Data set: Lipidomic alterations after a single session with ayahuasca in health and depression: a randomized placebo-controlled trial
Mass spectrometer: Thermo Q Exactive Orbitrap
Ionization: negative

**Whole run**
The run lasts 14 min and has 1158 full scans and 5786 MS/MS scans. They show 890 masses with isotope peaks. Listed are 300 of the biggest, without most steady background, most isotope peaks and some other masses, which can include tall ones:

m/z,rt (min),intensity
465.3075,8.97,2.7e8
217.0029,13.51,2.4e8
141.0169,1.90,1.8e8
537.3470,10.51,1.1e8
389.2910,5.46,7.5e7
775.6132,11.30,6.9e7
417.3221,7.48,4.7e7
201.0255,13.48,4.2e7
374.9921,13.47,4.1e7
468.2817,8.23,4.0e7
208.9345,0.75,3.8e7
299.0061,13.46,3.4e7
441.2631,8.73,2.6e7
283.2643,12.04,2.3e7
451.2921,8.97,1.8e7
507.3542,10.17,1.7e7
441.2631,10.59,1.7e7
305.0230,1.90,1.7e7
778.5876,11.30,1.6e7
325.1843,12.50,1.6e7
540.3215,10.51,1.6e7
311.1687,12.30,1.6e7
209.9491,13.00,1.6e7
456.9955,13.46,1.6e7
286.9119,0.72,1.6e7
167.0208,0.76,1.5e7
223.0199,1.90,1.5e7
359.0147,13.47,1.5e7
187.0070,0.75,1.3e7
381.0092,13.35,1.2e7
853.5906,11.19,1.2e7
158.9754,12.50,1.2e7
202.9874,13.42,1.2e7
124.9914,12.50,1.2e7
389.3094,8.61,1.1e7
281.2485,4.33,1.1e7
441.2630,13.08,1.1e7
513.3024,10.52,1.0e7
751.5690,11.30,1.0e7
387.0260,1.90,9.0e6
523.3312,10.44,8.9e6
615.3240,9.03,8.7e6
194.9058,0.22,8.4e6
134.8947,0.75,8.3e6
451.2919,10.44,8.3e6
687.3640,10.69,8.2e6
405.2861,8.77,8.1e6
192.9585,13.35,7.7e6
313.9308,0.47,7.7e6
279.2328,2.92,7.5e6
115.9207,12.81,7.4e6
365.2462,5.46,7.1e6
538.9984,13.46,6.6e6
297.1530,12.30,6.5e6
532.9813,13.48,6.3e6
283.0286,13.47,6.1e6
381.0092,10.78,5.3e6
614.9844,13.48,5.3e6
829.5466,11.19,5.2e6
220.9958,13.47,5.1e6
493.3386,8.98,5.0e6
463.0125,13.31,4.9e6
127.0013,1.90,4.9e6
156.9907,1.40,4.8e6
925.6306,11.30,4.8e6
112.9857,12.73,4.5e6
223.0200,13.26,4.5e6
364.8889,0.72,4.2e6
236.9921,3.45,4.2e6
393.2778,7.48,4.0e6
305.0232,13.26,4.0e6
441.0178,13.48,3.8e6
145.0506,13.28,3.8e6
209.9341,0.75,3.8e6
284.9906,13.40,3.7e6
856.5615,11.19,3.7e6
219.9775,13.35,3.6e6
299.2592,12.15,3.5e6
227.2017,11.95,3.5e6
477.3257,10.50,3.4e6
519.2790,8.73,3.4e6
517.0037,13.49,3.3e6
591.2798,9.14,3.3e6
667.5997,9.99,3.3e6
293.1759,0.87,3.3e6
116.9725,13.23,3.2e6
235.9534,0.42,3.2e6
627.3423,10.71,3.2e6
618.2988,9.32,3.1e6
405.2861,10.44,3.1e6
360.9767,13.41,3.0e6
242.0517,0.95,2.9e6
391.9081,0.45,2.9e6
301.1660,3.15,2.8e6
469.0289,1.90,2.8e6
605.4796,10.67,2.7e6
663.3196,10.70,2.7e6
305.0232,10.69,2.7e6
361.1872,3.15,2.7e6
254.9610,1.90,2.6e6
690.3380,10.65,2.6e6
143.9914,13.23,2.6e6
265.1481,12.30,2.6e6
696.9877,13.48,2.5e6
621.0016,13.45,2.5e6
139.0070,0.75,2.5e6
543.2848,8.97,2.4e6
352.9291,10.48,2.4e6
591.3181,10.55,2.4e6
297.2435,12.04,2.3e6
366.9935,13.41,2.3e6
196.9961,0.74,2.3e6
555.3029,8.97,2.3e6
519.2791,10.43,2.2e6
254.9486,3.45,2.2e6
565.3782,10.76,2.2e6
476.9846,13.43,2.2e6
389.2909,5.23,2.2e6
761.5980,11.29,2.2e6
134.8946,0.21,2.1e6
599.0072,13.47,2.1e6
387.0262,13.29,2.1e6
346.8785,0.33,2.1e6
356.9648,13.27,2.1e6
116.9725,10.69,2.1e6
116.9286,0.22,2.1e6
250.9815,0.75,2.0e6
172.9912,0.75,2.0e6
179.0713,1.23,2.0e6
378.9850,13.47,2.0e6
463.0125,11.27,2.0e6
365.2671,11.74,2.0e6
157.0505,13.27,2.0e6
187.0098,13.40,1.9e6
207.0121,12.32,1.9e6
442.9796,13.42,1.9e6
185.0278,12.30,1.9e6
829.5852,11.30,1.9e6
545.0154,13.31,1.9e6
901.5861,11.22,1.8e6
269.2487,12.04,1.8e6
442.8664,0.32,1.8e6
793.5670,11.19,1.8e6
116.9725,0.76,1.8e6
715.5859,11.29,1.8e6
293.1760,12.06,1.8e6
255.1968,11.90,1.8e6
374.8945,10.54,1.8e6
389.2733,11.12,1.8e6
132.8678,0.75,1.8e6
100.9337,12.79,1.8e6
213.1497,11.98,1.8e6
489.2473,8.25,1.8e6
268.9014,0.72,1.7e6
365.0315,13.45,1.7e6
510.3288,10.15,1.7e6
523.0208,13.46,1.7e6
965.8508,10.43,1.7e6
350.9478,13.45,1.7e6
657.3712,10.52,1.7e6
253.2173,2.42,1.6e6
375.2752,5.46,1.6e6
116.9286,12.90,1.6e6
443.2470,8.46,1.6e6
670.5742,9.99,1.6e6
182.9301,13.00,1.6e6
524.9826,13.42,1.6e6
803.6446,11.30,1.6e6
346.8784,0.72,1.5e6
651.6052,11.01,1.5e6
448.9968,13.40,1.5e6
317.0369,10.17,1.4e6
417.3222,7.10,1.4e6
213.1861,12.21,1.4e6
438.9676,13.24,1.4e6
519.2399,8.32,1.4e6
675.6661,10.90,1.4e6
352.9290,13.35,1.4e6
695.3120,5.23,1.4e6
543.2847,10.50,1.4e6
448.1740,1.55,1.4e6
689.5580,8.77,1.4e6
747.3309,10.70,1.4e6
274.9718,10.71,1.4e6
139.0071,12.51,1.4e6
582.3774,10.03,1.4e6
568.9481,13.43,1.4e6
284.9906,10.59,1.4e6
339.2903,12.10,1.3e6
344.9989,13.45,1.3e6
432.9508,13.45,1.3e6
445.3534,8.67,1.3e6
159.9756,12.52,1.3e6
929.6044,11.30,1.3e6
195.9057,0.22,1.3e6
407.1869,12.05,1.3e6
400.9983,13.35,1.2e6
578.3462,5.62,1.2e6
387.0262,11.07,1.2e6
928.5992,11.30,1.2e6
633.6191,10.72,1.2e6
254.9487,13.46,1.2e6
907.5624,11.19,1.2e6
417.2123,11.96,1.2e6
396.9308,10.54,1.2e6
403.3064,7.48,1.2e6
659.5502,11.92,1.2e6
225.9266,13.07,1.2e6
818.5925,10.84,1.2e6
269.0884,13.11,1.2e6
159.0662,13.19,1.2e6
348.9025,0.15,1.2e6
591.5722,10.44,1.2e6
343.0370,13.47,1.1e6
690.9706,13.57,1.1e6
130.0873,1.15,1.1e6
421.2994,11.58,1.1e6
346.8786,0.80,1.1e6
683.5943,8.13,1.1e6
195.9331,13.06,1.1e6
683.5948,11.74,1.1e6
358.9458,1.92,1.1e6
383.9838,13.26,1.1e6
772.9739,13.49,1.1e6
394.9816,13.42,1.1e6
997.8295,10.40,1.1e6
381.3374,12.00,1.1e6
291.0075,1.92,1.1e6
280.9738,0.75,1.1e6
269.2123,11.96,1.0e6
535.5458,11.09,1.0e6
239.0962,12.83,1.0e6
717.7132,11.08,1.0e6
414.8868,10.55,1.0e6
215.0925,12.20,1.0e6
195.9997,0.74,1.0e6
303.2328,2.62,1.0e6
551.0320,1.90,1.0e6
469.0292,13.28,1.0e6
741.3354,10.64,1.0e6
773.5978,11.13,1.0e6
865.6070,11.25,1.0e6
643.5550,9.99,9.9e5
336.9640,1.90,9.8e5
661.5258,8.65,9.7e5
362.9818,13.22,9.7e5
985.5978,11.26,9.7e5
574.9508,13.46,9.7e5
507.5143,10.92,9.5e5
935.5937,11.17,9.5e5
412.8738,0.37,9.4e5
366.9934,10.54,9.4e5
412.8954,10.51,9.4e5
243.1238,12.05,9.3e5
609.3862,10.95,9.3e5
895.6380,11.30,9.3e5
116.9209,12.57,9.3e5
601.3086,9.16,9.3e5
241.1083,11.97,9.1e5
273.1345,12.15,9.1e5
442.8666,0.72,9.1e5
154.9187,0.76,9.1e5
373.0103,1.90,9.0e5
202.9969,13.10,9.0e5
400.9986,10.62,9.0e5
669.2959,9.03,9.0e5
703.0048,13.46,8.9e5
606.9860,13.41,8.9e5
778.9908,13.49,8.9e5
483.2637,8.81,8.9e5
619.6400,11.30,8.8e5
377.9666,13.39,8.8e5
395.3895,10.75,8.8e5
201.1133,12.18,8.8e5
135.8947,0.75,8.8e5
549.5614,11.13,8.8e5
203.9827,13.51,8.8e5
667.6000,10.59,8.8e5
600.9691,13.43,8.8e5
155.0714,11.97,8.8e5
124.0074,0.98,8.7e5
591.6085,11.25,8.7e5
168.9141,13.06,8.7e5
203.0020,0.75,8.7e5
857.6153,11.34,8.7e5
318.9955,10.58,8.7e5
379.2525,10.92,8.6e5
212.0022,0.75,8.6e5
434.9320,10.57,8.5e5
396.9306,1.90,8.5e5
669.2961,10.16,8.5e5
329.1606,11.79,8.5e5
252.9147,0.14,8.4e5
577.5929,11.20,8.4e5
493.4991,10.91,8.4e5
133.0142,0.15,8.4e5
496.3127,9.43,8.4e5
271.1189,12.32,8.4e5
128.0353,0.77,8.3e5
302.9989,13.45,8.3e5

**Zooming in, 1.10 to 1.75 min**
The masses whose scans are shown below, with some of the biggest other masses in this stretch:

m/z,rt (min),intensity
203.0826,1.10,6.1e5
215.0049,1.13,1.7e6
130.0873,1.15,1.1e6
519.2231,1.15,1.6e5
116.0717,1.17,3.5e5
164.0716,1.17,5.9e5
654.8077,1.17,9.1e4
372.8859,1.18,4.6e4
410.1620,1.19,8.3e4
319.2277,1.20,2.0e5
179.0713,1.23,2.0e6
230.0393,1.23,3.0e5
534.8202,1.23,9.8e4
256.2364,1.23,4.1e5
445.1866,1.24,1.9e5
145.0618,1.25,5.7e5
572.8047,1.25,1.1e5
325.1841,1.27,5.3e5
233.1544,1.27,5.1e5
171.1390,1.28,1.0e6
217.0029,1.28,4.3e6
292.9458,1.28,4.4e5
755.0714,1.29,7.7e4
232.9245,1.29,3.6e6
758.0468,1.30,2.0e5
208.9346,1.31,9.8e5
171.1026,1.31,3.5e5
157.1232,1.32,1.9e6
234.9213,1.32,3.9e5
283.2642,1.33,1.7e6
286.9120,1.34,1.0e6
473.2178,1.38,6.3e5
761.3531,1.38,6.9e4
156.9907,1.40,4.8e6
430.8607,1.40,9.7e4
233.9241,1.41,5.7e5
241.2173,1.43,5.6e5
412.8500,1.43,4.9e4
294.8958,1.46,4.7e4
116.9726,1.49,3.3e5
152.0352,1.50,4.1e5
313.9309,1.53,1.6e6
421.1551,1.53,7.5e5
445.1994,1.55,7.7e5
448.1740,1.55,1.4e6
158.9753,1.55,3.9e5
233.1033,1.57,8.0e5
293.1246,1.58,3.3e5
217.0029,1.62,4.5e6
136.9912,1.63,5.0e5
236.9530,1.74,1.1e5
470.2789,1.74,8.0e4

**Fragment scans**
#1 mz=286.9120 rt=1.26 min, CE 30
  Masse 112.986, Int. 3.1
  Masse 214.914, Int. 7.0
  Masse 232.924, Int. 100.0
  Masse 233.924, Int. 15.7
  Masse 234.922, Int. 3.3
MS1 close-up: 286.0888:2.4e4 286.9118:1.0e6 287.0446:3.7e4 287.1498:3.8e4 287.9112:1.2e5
Reads as inorganic or metal-containing ion. (p = 0.80)

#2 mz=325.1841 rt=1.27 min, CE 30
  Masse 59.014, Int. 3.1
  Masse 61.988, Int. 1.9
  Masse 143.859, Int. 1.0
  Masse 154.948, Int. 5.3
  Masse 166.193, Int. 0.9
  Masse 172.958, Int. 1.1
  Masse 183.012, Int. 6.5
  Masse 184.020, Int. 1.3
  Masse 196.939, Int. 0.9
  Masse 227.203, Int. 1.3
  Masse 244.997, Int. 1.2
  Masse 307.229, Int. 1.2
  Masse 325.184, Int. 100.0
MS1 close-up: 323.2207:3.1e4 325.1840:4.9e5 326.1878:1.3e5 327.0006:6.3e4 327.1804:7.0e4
Best ion formula, uncertain: C18H29O3S-.

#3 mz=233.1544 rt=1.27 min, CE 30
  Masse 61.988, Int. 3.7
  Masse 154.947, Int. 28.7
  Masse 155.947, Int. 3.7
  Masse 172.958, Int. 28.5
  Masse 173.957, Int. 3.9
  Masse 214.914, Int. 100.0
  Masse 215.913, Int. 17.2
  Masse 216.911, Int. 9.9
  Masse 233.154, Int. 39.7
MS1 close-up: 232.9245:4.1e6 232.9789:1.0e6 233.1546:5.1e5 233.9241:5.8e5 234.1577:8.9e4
Reads as inorganic or metal-containing ion. (p = 0.80) The spectrum may be mixed.

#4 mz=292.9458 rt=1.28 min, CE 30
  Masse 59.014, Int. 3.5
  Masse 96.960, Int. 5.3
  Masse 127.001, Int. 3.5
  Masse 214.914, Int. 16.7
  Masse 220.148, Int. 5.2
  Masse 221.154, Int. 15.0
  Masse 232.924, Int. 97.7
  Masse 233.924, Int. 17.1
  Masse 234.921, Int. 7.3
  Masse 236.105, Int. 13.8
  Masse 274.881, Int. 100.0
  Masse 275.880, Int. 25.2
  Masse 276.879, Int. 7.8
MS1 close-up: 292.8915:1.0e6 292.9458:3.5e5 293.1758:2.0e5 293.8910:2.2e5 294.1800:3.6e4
Reads as inorganic or metal-containing ion. (p = 0.80) The spectrum may be mixed.

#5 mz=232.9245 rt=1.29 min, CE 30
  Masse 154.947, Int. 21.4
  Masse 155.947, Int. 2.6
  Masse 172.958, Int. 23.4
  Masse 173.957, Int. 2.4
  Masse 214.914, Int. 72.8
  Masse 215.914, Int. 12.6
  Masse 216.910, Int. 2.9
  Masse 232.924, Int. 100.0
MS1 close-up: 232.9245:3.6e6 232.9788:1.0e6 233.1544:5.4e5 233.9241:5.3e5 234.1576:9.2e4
Reads as inorganic or metal-containing ion. (p = 0.80)

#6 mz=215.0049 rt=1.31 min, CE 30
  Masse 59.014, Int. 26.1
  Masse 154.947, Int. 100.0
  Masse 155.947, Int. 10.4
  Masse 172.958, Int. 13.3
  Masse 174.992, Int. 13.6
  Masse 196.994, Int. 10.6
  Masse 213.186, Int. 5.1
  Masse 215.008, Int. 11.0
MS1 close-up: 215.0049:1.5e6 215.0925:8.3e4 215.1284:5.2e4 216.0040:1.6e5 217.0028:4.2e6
Tentative formulas, best first: C8H8ClN2OS- 0.54; C5H11O5S2- 0.18; C7H8N2O2PS- 0.12. Top candidate: [M-H]- of C8H9ClN2OS. If C8H8ClN2OS-: assigned product ions: 196.994 C8H6ClN2S-, 172.958 C5H2ClN2OS-. Mass differences fit H2O to 196.994, C3H6 to 172.958.

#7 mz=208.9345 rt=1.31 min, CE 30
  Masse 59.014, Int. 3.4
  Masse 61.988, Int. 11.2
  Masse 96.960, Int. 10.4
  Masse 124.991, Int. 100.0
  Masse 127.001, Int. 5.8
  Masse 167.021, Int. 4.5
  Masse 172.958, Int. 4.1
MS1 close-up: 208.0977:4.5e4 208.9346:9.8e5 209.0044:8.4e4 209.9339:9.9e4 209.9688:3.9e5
Tentative formulas, best first: C5H3Cl2N2OS- 0.25.

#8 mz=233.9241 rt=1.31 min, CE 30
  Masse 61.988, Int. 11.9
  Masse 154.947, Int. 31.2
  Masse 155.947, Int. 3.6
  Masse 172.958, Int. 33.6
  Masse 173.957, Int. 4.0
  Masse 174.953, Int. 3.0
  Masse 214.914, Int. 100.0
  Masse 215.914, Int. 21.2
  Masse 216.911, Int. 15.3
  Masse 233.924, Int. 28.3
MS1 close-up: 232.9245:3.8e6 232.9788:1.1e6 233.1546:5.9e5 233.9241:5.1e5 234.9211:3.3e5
Reads as inorganic or metal-containing ion. (p = 0.80) The spectrum may be mixed.

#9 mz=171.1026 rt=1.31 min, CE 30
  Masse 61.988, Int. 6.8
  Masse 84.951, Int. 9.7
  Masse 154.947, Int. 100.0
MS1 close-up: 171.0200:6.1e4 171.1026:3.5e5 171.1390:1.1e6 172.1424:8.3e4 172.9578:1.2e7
Best ion formula, uncertain: C9H15O3-. Much of the strong signal is not assigned to this ion. The spectrum may be mixed.

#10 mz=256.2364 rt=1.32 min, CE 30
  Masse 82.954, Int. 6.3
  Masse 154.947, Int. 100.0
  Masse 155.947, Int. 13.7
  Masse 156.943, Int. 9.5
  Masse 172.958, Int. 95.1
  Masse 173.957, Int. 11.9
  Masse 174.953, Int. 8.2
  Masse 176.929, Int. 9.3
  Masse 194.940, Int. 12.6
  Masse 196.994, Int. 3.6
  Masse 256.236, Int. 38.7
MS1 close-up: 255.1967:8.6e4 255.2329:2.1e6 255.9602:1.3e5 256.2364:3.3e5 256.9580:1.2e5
The ion is C16H31O2-. The selected precursor is its M+1 isotope peak. The spectrum may be mixed.

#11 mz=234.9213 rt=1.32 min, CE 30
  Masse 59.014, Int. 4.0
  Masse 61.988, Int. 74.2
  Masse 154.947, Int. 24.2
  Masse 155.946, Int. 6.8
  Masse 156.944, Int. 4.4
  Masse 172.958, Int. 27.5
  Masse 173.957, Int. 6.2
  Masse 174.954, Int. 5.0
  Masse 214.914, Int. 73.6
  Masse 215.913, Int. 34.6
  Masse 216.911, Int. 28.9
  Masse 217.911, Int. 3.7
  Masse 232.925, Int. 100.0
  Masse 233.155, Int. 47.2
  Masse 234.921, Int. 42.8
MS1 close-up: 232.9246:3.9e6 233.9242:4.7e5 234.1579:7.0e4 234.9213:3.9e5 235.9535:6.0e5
Reads as inorganic or metal-containing ion. (p = 0.80)

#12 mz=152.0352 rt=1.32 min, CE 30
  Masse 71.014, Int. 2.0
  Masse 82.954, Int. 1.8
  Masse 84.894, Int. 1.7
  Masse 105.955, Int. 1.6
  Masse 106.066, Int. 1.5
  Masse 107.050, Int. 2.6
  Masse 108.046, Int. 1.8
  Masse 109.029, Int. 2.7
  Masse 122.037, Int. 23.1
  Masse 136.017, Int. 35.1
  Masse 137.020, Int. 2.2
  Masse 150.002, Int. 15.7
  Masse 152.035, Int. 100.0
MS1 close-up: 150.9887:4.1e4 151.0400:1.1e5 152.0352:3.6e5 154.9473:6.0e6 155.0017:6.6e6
Tentatively 4-methyl-2-nitrophenol, Cc1ccc(O)c([N+](=O)[O-])c1 or a related isomer (C7H7NO3, [M-H]-).

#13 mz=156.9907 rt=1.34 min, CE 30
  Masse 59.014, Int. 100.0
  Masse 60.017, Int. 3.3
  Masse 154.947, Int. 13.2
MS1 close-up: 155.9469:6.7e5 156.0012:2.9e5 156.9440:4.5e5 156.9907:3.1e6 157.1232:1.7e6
Mass differences fit H3PO4 to 59.014. Fragments with one fitting formula: 59.014 C2H3O2-.

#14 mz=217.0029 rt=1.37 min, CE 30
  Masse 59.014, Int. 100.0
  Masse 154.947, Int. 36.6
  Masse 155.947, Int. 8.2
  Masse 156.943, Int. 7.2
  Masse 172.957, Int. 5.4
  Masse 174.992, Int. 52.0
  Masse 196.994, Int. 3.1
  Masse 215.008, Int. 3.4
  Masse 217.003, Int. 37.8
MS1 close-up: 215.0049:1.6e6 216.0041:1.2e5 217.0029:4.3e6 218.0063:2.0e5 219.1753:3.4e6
Mass differences fit C2H2O to 174.992. Fragments with one fitting formula: 59.014 C2H3O2-.

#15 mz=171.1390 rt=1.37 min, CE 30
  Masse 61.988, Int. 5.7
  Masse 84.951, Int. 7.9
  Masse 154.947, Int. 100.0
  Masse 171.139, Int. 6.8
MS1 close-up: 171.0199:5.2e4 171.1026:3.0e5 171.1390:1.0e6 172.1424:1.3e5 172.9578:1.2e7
Likely formula C10H20O2 ([M-H]-, ion C10H19O2-). Much of the strong signal is not assigned to this ion.

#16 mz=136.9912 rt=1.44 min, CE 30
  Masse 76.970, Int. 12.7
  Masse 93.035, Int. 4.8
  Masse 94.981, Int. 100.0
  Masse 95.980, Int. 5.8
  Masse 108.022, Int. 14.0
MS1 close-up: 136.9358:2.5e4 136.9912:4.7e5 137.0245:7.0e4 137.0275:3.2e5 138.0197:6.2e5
Reads as inorganic or metal-containing ion. (p = 0.80)

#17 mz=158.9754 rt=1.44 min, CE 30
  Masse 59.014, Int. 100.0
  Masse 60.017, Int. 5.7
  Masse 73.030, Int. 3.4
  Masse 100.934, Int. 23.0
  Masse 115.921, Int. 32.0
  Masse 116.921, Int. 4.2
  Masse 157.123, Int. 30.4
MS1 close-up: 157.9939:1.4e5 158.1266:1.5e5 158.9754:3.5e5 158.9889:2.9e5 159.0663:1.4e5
Unassigned. The spectrum may be mixed.

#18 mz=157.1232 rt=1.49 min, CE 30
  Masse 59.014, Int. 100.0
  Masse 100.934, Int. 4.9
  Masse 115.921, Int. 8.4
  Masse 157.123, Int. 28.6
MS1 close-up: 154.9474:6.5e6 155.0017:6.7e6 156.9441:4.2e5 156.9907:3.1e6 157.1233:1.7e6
Tentatively Heptyl acetate, CCCCCCCOC(C)=O (C9H18O2, [M-H]-). (p = 0.66) The spectrum may be mixed.
Structure candidates for C9H18O2 [M-H]-, most likely first:
  Heptyl acetate, CCCCCCCOC(C)=O (0.66)
  not listed (0.34)
Peaks:
  m/z 157.123 C9H17O2- precursor
  m/z 59.014 C2H3O2- (C7H14 lost)

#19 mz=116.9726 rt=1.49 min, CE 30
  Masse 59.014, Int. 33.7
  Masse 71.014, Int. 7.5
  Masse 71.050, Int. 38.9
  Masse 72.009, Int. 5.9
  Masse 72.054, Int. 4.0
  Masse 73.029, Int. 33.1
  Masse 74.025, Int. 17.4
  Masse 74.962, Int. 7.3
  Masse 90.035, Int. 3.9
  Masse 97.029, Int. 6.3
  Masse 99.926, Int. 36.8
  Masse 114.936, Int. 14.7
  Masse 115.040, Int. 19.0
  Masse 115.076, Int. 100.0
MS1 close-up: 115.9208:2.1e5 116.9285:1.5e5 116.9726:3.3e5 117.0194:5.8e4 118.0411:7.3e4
Unknown.

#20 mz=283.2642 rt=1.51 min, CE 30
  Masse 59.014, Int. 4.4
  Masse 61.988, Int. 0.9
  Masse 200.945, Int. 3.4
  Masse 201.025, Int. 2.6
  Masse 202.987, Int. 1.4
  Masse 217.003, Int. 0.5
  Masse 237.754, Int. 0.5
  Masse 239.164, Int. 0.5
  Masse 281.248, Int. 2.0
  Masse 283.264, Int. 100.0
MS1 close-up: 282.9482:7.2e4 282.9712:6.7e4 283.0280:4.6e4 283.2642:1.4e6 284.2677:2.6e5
The ion is C18H35O2-.

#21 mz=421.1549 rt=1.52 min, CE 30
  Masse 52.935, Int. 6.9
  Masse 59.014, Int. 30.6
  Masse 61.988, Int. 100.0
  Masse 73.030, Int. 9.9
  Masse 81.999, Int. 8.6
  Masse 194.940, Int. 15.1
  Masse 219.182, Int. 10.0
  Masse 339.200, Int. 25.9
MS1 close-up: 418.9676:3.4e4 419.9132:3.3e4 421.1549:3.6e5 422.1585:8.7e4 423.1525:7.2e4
Fragments with one fitting formula: 73.030 C3H5O2-, 59.014 C2H3O2-.

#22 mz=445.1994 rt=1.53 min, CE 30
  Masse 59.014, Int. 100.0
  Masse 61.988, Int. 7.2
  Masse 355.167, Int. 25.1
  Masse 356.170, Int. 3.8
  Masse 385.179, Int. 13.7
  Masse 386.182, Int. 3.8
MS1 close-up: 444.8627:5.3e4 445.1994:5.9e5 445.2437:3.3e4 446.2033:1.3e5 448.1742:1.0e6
Mass differences fit C2H4O2 to 385.179. Fragments with one fitting formula: 59.014 C2H3O2-.

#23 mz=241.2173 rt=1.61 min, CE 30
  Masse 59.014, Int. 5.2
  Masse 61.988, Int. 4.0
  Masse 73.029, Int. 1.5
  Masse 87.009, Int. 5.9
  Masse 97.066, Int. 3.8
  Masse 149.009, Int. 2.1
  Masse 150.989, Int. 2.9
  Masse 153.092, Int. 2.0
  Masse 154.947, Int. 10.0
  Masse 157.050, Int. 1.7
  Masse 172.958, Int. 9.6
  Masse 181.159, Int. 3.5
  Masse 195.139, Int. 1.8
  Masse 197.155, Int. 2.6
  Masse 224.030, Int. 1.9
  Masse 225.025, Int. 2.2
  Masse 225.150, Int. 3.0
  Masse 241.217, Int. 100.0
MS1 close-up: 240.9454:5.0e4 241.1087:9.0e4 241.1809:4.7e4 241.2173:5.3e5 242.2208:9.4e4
Best ion formula, uncertain: C15H29O2-.

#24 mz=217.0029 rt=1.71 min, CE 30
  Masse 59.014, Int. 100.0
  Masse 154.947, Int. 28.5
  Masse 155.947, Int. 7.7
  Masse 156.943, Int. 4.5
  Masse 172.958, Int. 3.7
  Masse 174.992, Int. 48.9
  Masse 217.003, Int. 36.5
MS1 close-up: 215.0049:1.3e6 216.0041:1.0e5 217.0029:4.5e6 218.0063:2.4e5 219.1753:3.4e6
Mass differences fit C2H2O to 174.992. Fragments with one fitting formula: 59.014 C2H3O2-.

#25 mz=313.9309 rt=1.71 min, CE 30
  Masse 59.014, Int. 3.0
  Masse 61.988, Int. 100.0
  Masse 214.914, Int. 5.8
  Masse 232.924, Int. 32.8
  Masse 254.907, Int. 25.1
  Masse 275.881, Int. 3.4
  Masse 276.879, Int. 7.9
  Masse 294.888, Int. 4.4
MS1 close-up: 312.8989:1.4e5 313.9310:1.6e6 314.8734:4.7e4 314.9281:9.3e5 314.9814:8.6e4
Reads as inorganic or metal-containing ion. (p = 0.80)

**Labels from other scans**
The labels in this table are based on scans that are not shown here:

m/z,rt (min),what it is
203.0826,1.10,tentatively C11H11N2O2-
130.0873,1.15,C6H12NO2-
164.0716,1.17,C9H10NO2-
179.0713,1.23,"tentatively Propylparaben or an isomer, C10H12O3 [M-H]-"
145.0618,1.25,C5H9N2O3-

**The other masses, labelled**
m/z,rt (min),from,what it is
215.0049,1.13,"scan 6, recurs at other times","no label (perhaps background, or a peak's tail)"
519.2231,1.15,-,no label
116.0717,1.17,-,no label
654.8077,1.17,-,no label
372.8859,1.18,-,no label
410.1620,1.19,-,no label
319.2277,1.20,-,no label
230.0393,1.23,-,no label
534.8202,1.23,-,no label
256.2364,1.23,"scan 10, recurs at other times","perhaps an isotope peak of C16H31O2- (perhaps background, or a peak's tail)"
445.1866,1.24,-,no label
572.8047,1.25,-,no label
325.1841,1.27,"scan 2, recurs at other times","tentatively C18H29O3S- (perhaps background, or a peak's tail)"
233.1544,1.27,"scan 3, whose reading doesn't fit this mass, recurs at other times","no label (perhaps background, or a peak's tail)"
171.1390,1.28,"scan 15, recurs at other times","probably C10H20O2 [M-H]- (the spectrum may be mixed) (perhaps background, or a peak's tail)"
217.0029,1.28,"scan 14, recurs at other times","no label (perhaps background, or a peak's tail)"
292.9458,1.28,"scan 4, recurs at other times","probably an inorganic or metal-containing ion (perhaps background, or a peak's tail)"
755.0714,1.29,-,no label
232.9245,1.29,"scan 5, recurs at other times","probably an inorganic or metal-containing ion (perhaps background, or a peak's tail)"
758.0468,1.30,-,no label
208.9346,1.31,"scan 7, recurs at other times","no label (perhaps background, or a peak's tail)"
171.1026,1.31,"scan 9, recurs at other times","tentatively C9H15O3- (the spectrum may be mixed) (perhaps background, or a peak's tail)"
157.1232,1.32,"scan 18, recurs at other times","tentatively Heptyl acetate, C9H18O2 [M-H]- (the spectrum may be mixed) (perhaps background, or a peak's tail)"
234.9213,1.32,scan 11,probably an inorganic or metal-containing ion
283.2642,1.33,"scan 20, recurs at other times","probably C18H35O2- (perhaps background, or a peak's tail)"
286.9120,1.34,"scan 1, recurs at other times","probably an inorganic or metal-containing ion (perhaps background, or a peak's tail)"
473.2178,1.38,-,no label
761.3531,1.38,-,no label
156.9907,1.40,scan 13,no label
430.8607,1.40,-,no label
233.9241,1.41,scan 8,probably an inorganic or metal-containing ion
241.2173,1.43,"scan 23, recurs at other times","tentatively C15H29O2- (perhaps background, or a peak's tail)"
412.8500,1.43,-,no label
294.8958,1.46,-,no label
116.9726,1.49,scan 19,no label
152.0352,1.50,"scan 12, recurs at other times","tentatively 4-methyl-2-nitrophenol or an isomer, C7H7NO3 [M-H]- (perhaps background, or a peak's tail)"
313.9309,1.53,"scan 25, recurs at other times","probably an inorganic or metal-containing ion (perhaps background, or a peak's tail)"
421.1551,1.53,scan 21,no label
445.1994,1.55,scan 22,no label
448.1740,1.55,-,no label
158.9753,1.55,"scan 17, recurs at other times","no label (perhaps background, or a peak's tail)"
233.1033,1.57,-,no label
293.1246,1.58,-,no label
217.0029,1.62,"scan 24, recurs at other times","no label (perhaps background, or a peak's tail)"
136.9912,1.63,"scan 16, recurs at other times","probably an inorganic or metal-containing ion (perhaps background, or a peak's tail)"
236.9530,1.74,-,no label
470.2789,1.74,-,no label